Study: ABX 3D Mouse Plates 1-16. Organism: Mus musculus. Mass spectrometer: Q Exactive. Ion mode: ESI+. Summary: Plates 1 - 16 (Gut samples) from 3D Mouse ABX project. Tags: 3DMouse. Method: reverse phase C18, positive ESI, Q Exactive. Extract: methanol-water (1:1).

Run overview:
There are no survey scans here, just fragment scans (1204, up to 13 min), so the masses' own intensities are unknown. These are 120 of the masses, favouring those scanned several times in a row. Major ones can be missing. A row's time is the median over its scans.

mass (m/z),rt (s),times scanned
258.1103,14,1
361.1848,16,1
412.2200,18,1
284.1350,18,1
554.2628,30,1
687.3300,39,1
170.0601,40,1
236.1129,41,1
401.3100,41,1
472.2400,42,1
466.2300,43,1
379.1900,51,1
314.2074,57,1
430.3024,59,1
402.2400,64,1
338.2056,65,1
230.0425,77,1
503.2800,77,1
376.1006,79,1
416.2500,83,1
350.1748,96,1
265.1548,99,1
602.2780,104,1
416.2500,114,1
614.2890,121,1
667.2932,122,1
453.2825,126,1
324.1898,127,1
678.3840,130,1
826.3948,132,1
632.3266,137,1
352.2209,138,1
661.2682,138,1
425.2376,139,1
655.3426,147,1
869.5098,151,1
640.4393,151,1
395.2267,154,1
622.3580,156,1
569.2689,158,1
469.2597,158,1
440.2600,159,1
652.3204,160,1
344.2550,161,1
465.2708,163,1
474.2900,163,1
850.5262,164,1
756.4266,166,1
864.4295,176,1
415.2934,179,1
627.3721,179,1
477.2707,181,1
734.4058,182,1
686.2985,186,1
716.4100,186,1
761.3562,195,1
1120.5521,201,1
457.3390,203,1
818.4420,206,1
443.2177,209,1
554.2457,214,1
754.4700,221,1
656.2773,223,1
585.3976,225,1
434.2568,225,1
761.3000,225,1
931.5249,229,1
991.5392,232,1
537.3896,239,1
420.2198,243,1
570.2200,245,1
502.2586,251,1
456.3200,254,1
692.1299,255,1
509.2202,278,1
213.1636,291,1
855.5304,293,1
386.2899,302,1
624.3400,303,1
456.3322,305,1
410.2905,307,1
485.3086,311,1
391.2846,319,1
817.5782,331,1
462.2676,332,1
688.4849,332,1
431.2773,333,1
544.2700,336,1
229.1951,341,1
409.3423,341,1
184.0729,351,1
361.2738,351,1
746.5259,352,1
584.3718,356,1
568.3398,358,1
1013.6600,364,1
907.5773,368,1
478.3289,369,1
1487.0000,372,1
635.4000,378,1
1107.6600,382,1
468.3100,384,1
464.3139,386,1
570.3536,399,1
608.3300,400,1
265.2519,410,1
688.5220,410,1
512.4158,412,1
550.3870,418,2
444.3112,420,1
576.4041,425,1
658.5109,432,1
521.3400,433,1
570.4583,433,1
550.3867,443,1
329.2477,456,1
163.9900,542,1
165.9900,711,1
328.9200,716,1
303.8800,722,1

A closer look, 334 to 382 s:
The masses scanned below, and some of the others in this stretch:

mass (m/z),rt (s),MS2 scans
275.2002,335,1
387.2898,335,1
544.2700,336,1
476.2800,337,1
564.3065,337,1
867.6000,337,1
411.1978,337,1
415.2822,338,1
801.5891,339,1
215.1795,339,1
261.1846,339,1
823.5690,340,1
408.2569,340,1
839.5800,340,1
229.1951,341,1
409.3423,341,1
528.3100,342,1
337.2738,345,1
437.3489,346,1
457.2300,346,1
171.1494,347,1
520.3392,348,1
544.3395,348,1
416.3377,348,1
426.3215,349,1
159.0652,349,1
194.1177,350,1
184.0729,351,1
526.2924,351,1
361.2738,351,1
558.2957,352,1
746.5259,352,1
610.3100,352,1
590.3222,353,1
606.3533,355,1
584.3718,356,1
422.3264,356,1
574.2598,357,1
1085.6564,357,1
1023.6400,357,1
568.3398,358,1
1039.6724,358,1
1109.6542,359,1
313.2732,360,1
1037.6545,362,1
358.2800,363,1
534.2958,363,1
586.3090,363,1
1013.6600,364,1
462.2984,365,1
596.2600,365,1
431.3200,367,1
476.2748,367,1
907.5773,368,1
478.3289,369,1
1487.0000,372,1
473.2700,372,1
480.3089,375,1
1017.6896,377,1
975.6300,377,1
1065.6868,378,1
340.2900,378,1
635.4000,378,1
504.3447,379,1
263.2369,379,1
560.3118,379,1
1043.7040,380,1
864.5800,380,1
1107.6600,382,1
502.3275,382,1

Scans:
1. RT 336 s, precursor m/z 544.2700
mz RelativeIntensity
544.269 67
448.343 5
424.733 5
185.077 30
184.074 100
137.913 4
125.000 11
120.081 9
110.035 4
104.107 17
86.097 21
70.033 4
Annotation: Small ions: 120.081 C8H10N+, 104.107 C5H14NO+, 86.097 C5H12N+. Commonly read as 104.107 (choline), though other structures fit. No formula scored well. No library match.

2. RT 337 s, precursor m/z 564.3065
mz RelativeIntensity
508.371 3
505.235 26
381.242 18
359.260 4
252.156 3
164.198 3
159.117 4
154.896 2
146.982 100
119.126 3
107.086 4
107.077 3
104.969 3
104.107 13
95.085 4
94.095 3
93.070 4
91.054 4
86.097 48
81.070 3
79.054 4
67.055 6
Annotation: Probably LPC 20:5, C28H48NO7P, as [M+Na]+. A better scan would help confirm this. Estimated probability 0.74.
Peak assignments: m/z 67.055 C5H7+; m/z 79.054 C6H7+; m/z 86.097 C5H12N+; m/z 104.107 C5H14NO+; m/z 107.086 C8H11+; m/z 146.982 C2H5NaO4P+

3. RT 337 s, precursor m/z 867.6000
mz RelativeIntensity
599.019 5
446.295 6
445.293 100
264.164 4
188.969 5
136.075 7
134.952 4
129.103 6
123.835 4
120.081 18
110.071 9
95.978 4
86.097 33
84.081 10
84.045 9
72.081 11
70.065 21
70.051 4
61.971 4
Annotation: Small ions: 120.081 C8H10N+, 110.071 C5H8N3+, 86.097 C5H12N+, 84.081 C5H10N+, 84.045 C4H6NO+, 72.081 C4H10N+, 70.065 C4H8N+. Commonly read as 120.081 (phenylalanine immonium), 86.097 (leucine or isoleucine immonium), 70.065 (proline immonium), though other structures fit. No formula scored well. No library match.

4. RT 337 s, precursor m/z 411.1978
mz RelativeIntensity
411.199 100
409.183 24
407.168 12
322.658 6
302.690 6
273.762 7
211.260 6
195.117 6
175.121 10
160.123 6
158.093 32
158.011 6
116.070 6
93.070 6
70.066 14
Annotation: Small ions: 158.093 C6H12N3O2+, 116.070 C5H10NO2+, 93.070 C7H9+, 70.066 C4H8N+. Commonly read as 70.066 (proline immonium), though other structures fit. No formula scored well. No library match.

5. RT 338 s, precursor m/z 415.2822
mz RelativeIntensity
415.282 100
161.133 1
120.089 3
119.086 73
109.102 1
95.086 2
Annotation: Ion C24H40NaO4+, likely [M+Na]+ of C24H40O4; structure open. Estimated probability 0.88.
Candidates for C24H40O4 [M+Na]+, with the chance of each: Deoxycholic acid, CC(CCC(=O)O)C1CCC2C3CCC4CC(O)CCC4(C)C3CC(O)C12C (18%); CCCCC(C)CC(O)C=CC1C(O)CC2C=C(CCCCC(=O)OC)CC21 (10%); Hyodeoxycholic acid, CC(CCC(=O)O)C1CCC2C3CC(O)C4CC(O)CCC4(C)C3CCC12C (9%); ChenoDeoxyCholic acid, CC(CCC(=O)O)C1CCC2C3C(O)CC4CC(O)CCC4(C)C3CCC12C (7%); COC(=O)CCCC=CCC1C(=O)CC(C)C1CCCC(OC)C1(C)CCC1 (6%); something else (50%)
Peak assignments: m/z 119.086 C9H11+; m/z 415.282 C24H40NaO4+ precursor

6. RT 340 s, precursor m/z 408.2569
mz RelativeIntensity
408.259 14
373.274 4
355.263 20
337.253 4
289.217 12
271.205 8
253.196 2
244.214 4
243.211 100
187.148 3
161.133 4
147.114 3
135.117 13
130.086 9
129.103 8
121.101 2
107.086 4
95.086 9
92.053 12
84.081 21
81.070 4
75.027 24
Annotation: Ion formula probably C23H38NO3S+. Estimated probability 0.57.
Candidates for C23H37NO3S [M+H]+, with the chance of each: CSCCNC(=O)C1CC23CCC4C(C)(C(=O)O)CCCC4(C)C2CCC1C3 (in silico) (11%); something else (89%)
Peak assignments: m/z 75.027 C3H7S+; m/z 84.081 C5H10N+; m/z 92.053 C3H10NS+; m/z 95.086 C7H11+; m/z 130.086 C6H12NO2+; m/z 135.117 C10H15+; m/z 161.133 C12H17+; m/z 243.211 C18H27+; m/z 271.205 C19H27O+; m/z 289.217 C19H29O2+; m/z 408.259 C23H38NO3S+ precursor

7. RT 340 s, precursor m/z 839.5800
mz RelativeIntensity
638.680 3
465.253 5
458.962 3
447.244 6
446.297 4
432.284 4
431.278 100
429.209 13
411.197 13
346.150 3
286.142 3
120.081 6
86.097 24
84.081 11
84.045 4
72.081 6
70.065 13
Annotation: Small ions: 120.081 C8H10N+, 86.097 C5H12N+, 84.081 C5H10N+, 72.081 C4H10N+, 70.065 C4H8N+. Commonly read as 86.097 (leucine or isoleucine immonium), though other structures fit. No formula scored well. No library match.

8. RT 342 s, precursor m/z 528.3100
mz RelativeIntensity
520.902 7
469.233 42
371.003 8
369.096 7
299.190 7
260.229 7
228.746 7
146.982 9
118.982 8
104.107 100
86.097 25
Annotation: Small ions: 104.107 C5H14NO+, 86.097 C5H12N+. Commonly read as 104.107 (choline), 86.097 (leucine or isoleucine immonium), though other structures fit. No formula scored well. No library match.

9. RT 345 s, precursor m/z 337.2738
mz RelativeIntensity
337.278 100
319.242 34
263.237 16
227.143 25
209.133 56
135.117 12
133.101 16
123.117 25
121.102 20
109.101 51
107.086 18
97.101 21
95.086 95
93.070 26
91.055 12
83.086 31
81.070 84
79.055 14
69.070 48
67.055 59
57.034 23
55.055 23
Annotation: Candidate ion formulas, none certain: C21H37O3+, score 0.74. Under C21H37O3+: assigned ions: 263.237 C18H31O+, 135.117 C10H15+, 133.101 C10H13+, 123.117 C9H15+, 121.102 C9H13+, 109.101 C8H13+, 107.086 C8H11+, 97.101 C7H13+, 95.086 C7H11+, 93.070 C7H9+, 91.055 C7H7+, 83.086 C6H11+, 81.070 C6H9+, 79.055 C6H7+, 69.070 C5H9+, 67.055 C5H7+, 57.034 C3H5O+, 55.055 C4H7+. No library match.

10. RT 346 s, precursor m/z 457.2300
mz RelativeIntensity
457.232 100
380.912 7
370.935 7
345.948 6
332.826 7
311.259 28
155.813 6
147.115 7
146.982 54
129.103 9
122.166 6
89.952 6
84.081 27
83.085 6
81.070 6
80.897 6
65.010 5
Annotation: Small ions: 84.081 C5H10N+, 83.085 C6H11+, 81.070 C6H9+. Commonly read as 84.081 (lysine or pipecolate immonium), though other structures fit. No formula scored well. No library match.

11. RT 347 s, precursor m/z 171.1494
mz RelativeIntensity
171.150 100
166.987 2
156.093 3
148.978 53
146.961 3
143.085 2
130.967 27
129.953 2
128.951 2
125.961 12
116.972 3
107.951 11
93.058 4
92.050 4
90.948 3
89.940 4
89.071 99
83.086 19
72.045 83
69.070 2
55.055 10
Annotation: [M+H]+ of C9H18N2O; a weak lead is 3-Cyclohexyl-1,1-dimethylurea, CN(C)C(=O)NC1CCCCC1 or something close to it. Estimated probability 0.64.
Candidates for C9H18N2O [M+H]+, with the chance of each: 3-Cyclohexyl-1,1-dimethylurea, CN(C)C(=O)NC1CCCCC1 (35%); something else (65%)
Peak assignments: m/z 55.055 C4H7+; m/z 72.045 C3H6NO+ (loss of C6H13N); m/z 83.086 C6H11+ (loss of C3H8N2O); m/z 89.071 C3H9N2O+ (loss of C6H10); m/z 92.050 C6H6N+; m/z 171.150 C9H19N2O+ precursor

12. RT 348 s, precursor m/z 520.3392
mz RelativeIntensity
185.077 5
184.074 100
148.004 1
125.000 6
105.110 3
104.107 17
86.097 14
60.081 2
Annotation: Lipid: LPC 18:2 (C26H50NO7P, [M+H]+).
Peak assignments: m/z 86.097 C5H12N+; m/z 104.107 C5H14NO+; m/z 125.000 C2H6O4P+; m/z 184.074 C5H15NO4P+

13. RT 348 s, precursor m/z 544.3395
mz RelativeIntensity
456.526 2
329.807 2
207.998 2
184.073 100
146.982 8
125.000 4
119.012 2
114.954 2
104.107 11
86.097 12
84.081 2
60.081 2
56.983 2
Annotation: Tentatively the lipid LPC 20:4 (C28H50NO7P, [M+H]+). Estimated probability 0.60.
Peak assignments: m/z 86.097 C5H12N+; m/z 104.107 C5H14NO+; m/z 125.000 C2H6O4P+; m/z 184.073 C5H15NO4P+

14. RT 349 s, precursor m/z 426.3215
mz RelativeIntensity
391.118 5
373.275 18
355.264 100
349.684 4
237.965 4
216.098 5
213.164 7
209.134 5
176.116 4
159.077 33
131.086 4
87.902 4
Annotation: Tentatively cholic acid, CC(CCC(=O)O)C1CCC2C3C(O)CC4CC(O)CCC4(C)C3CC(O)C12C (C24H40O5, [M+NH4]+). Estimated probability 0.60.
Candidates for C24H40O5 [M+NH4]+, with the chance of each: cholic acid, CC(CCC(=O)O)C1CCC2C3C(O)CC4CC(O)CCC4(C)C3CC(O)C12C (60%); avicholic acid, CC(CCC(=O)O)C1C(O)CC2C3C(O)CC4CC(O)CCC4(C)C3CCC21C (4%); something else (36%)
Peak assignments: m/z 131.086 C10H11+; m/z 209.134 C16H17+; m/z 213.164 C16H21+; m/z 355.264 C24H35O2+; m/z 373.275 C24H37O3+ (loss of 2 H2O + NH3)

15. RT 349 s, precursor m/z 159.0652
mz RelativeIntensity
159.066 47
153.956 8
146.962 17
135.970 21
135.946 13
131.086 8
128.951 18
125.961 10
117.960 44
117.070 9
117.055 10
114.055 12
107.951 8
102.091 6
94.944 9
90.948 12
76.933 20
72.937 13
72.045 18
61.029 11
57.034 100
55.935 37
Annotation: Ion C7H11O4+, likely [M+H]+ of C7H10O4; structure open.

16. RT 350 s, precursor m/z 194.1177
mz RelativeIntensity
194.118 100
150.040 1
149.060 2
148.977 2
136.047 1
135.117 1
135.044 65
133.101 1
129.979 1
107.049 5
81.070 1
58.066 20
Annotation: Tentatively (4-carboxyphenyl)methyl-trimethylazanium, C[N+](C)(C)Cc1ccc(C(=O)O)cc1 (C11H16NO2, [M]+). Estimated probability 0.58.
Candidates for C11H16NO2 [M]+, with the chance of each: (4-carboxyphenyl)methyl-trimethylazanium, C[N+](C)(C)Cc1ccc(C(=O)O)cc1 (58%); (3-carboxyphenyl)methyl-trimethylazanium, C[N+](C)(C)Cc1cccc(C(=O)O)c1 (6%); something else (36%)
Peak assignments: m/z 58.066 C3H8N+; m/z 107.049 C7H7O+ (loss of C4H9NO); m/z 135.044 C8H7O2+ (loss of C3H9N); m/z 194.118 C11H16NO2+ precursor

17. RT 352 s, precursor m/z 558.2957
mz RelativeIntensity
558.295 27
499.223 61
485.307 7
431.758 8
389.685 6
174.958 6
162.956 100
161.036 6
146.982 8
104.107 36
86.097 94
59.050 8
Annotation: Appears at about the same time as scan 12, and together they fit one molecule, C26H50NO7P, as [M+H]+ there and [M+K]+ here. That would make the ion C26H50KNO7P+.
Peak assignments: m/z 59.050 C3H7O+; m/z 86.097 C5H12N+; m/z 104.107 C5H14NO+; m/z 162.956 C2H5KO4P+; m/z 499.223 C23H41KO7P+ (loss of C3H9N); m/z 558.295 C26H50KNO7P+ precursor

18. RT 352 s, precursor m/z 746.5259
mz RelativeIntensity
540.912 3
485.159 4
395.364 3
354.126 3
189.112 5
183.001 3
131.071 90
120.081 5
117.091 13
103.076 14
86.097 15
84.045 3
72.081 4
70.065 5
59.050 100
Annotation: Ion formula probably C36H76NO14+. Estimated probability 0.78.
Peak assignments: m/z 59.050 C3H7O+; m/z 103.076 C5H11O2+; m/z 117.091 C6H13O2+; m/z 131.071 C6H11O3+; m/z 189.112 C9H17O4+

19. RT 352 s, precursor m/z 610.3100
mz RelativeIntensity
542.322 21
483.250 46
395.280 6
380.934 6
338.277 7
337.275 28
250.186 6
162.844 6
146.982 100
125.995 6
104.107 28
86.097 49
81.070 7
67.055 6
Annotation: Small ions: 104.107 C5H14NO+, 86.097 C5H12N+, 81.070 C6H9+, 67.055 C5H7+. Commonly read as 104.107 (choline), 86.097 (leucine or isoleucine immonium), though other structures fit. No formula scored well. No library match.

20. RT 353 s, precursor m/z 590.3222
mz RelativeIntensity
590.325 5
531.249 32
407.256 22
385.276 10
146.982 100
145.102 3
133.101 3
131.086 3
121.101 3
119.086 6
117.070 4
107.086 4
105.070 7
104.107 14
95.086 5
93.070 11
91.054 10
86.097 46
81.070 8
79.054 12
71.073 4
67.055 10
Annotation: Tentatively the lipid LPC 22:6 (C30H50NO7P, [M+Na]+). Estimated probability 0.60.
Peak assignments: m/z 67.055 C5H7+; m/z 79.054 C6H7+; m/z 81.070 C6H9+; m/z 86.097 C5H12N+; m/z 91.054 C7H7+; m/z 93.070 C7H9+; m/z 95.086 C7H11+; m/z 104.107 C5H14NO+; m/z 105.070 C8H9+; m/z 107.086 C8H11+; m/z 117.070 C9H9+; m/z 119.086 C9H11+; m/z 146.982 C2H5NaO4P+; m/z 385.276 C25H37O3+; m/z 531.249 C27H41NaO7P+ (loss of C3H9N); m/z 590.325 C30H50NNaO7P+ precursor

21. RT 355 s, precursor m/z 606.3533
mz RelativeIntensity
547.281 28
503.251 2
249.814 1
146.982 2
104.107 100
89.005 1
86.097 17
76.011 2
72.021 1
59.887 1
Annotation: Tentatively the lipid LPC 23:5 (C31H54NO7P, [M+Na]+). Estimated probability 0.53.
Peak assignments: m/z 86.097 C5H12N+; m/z 104.107 C5H14NO+; m/z 547.281 C28H45NaO7P+ (loss of C3H9N)

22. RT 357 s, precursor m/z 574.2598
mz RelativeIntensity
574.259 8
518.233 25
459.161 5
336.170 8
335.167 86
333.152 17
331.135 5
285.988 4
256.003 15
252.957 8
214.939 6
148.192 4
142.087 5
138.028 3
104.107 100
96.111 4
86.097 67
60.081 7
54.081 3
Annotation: Small ions: 104.107 C5H14NO+, 86.097 C5H12N+, 60.081 C3H10N+. Commonly read as 104.107 (choline), 86.097 (leucine or isoleucine immonium), though other structures fit. No formula scored well. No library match.

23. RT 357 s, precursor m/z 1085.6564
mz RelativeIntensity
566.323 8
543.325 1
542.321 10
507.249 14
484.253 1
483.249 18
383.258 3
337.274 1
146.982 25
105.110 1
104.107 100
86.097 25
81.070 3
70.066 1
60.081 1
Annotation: Ion formula probably C54H100N2NaO14P2+. Estimated probability 0.64.
Peak assignments: m/z 86.097 C5H12N+; m/z 104.107 C5H14NO+; m/z 146.982 C2H5NaO4P+

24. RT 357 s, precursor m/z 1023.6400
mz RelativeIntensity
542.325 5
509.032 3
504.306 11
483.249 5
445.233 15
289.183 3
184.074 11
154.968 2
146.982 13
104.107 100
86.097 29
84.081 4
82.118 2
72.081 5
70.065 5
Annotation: Small ions: 104.107 C5H14NO+, 86.097 C5H12N+. Commonly read as 104.107 (choline), though other structures fit. No formula scored well. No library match.

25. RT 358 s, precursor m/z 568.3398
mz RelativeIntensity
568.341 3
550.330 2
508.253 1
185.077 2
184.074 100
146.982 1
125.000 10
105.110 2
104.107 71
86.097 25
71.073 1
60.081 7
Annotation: Comes out with scan 20, and together they fit one molecule, C30H50NO7P, as [M+Na]+ there and [M+H]+ here. Fragments are those of a lysophosphatidylcholine. Mass fits LPC 22:6, C30H50NO7P, as [M+H]+.
Peak assignments: m/z 60.081 C3H10N+; m/z 86.097 C5H12N+; m/z 104.107 C5H14NO+; m/z 125.000 C2H6O4P+; m/z 184.074 C5H15NO4P+; m/z 568.341 C30H51NO7P+ precursor

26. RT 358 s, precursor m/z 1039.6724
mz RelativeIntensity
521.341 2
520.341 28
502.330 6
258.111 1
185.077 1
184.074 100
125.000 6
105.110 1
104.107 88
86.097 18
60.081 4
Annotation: Ion formula probably C52H101N2O14P2+. Estimated probability 0.80. Likely class: Glycerophospholipids.
Peak assignments: m/z 60.081 C3H10N+; m/z 86.097 C5H12N+; m/z 104.107 C5H14NO+; m/z 125.000 C2H6O4P+; m/z 184.074 C5H15NO4P+; m/z 502.330 C26H49NO6P+

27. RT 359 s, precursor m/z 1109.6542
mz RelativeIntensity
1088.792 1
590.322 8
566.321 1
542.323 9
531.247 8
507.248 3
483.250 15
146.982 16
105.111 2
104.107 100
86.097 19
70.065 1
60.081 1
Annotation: Ion formula probably C56H100N2NaO14P2+. Estimated probability 0.64.
Peak assignments: m/z 86.097 C5H12N+; m/z 104.107 C5H14NO+; m/z 146.982 C2H5NaO4P+

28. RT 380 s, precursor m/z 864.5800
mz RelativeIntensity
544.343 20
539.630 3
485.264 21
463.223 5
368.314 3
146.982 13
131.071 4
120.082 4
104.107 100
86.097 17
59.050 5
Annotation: Small ions: 104.107 C5H14NO+, 86.097 C5H12N+. Commonly read as 104.107 (choline), 86.097 (leucine or isoleucine immonium), though other structures fit. No formula scored well. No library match.

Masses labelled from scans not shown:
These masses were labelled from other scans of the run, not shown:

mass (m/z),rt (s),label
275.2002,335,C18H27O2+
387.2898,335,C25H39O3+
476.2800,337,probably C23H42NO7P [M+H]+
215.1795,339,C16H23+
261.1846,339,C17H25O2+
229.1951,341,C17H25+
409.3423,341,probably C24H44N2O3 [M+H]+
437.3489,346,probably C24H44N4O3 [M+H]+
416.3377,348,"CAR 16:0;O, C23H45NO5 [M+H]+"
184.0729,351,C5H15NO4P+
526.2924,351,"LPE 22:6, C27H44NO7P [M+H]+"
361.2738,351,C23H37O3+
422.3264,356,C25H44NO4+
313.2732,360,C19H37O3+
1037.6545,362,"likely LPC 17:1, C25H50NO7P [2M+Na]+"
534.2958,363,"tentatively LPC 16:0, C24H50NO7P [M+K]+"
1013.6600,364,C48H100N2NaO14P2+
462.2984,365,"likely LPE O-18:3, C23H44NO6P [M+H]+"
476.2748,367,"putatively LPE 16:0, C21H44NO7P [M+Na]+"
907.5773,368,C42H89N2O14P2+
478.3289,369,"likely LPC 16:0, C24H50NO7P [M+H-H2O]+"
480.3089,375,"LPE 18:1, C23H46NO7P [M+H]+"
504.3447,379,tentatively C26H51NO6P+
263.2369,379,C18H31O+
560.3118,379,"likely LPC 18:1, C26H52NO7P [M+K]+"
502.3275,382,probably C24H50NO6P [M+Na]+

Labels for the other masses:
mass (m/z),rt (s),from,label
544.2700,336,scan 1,unknown
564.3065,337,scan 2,"likely LPC 20:5, C28H48NO7P [M+Na]+"
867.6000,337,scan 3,unknown
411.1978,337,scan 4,unknown
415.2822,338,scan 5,probably C24H40O4 [M+Na]+
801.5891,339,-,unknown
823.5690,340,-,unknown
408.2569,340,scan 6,tentatively C23H38NO3S+
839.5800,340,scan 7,unknown
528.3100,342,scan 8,unknown
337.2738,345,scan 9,unknown
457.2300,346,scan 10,unknown
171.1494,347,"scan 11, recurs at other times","tentatively 3-Cyclohexyl-1,1-dimethylurea or an isomer, C9H18N2O [M+H]+ (perhaps background, or a peak's tail)"
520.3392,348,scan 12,"LPC 18:2, C26H50NO7P [M+H]+"
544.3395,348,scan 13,"tentatively LPC 20:4, C28H50NO7P [M+H]+"
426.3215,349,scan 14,"tentatively cholic acid, C24H40O5 [M+NH4]+"
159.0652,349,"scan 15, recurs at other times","probably C7H10O4 [M+H]+ (perhaps background, or a peak's tail)"
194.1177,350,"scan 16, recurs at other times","tentatively (4-carboxyphenyl)methyl-trimethylazanium, C11H16NO2 [M]+, usually a lab contaminant (perhaps background, or a peak's tail)"
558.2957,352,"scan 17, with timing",probably [M+K]+ of the molecule that gives 520.3392 (LPC 18:2)
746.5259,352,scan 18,tentatively C36H76NO14+
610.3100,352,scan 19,unknown
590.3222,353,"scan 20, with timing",probably [M+Na]+ of the molecule that gives 568.3398 (LPC 22:6)
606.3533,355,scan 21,"tentatively LPC 23:5, C31H54NO7P [M+Na]+"
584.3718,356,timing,probably [M+H]+ of the molecule that gives 606.3533 (tentatively LPC 23:5)
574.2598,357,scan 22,unknown
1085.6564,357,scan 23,tentatively C54H100N2NaO14P2+
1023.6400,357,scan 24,unknown
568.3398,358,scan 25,"LPC 22:6, C30H50NO7P [M+H]+"
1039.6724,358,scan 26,tentatively C52H101N2O14P2+
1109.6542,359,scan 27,tentatively C56H100N2NaO14P2+
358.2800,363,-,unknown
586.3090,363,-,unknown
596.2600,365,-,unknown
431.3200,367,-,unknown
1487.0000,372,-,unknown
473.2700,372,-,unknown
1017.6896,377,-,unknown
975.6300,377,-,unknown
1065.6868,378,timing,probably [2M+Na]+ of the molecule that gives 560.3118 (likely LPC 18:1)
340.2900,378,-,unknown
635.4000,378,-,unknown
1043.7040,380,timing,probably [2M+H]+ of the molecule that gives 560.3118 (likely LPC 18:1)
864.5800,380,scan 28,unknown
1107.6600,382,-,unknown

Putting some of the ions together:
- At 348 s, 2 masses probably come from one molecule, LPC 18:2 (C26H50NO7P): 520.3392 [M+H]+ and 558.2957 [M+K]+.
- At 355 s, 2 masses probably come from one molecule, tentatively LPC 23:5 (C31H54NO7P): 606.3533 [M+Na]+ and 584.3718 [M+H]+.
- At 358 s, 2 masses probably come from one molecule, LPC 22:6 (C30H50NO7P): 568.3398 [M+H]+ and 590.3222 [M+Na]+.
- At 379 s, 3 masses probably come from one molecule, likely LPC 18:1 (C26H52NO7P): 560.3118 [M+K]+, 1043.7040 [2M+H]+ and 1065.6868 [2M+Na]+.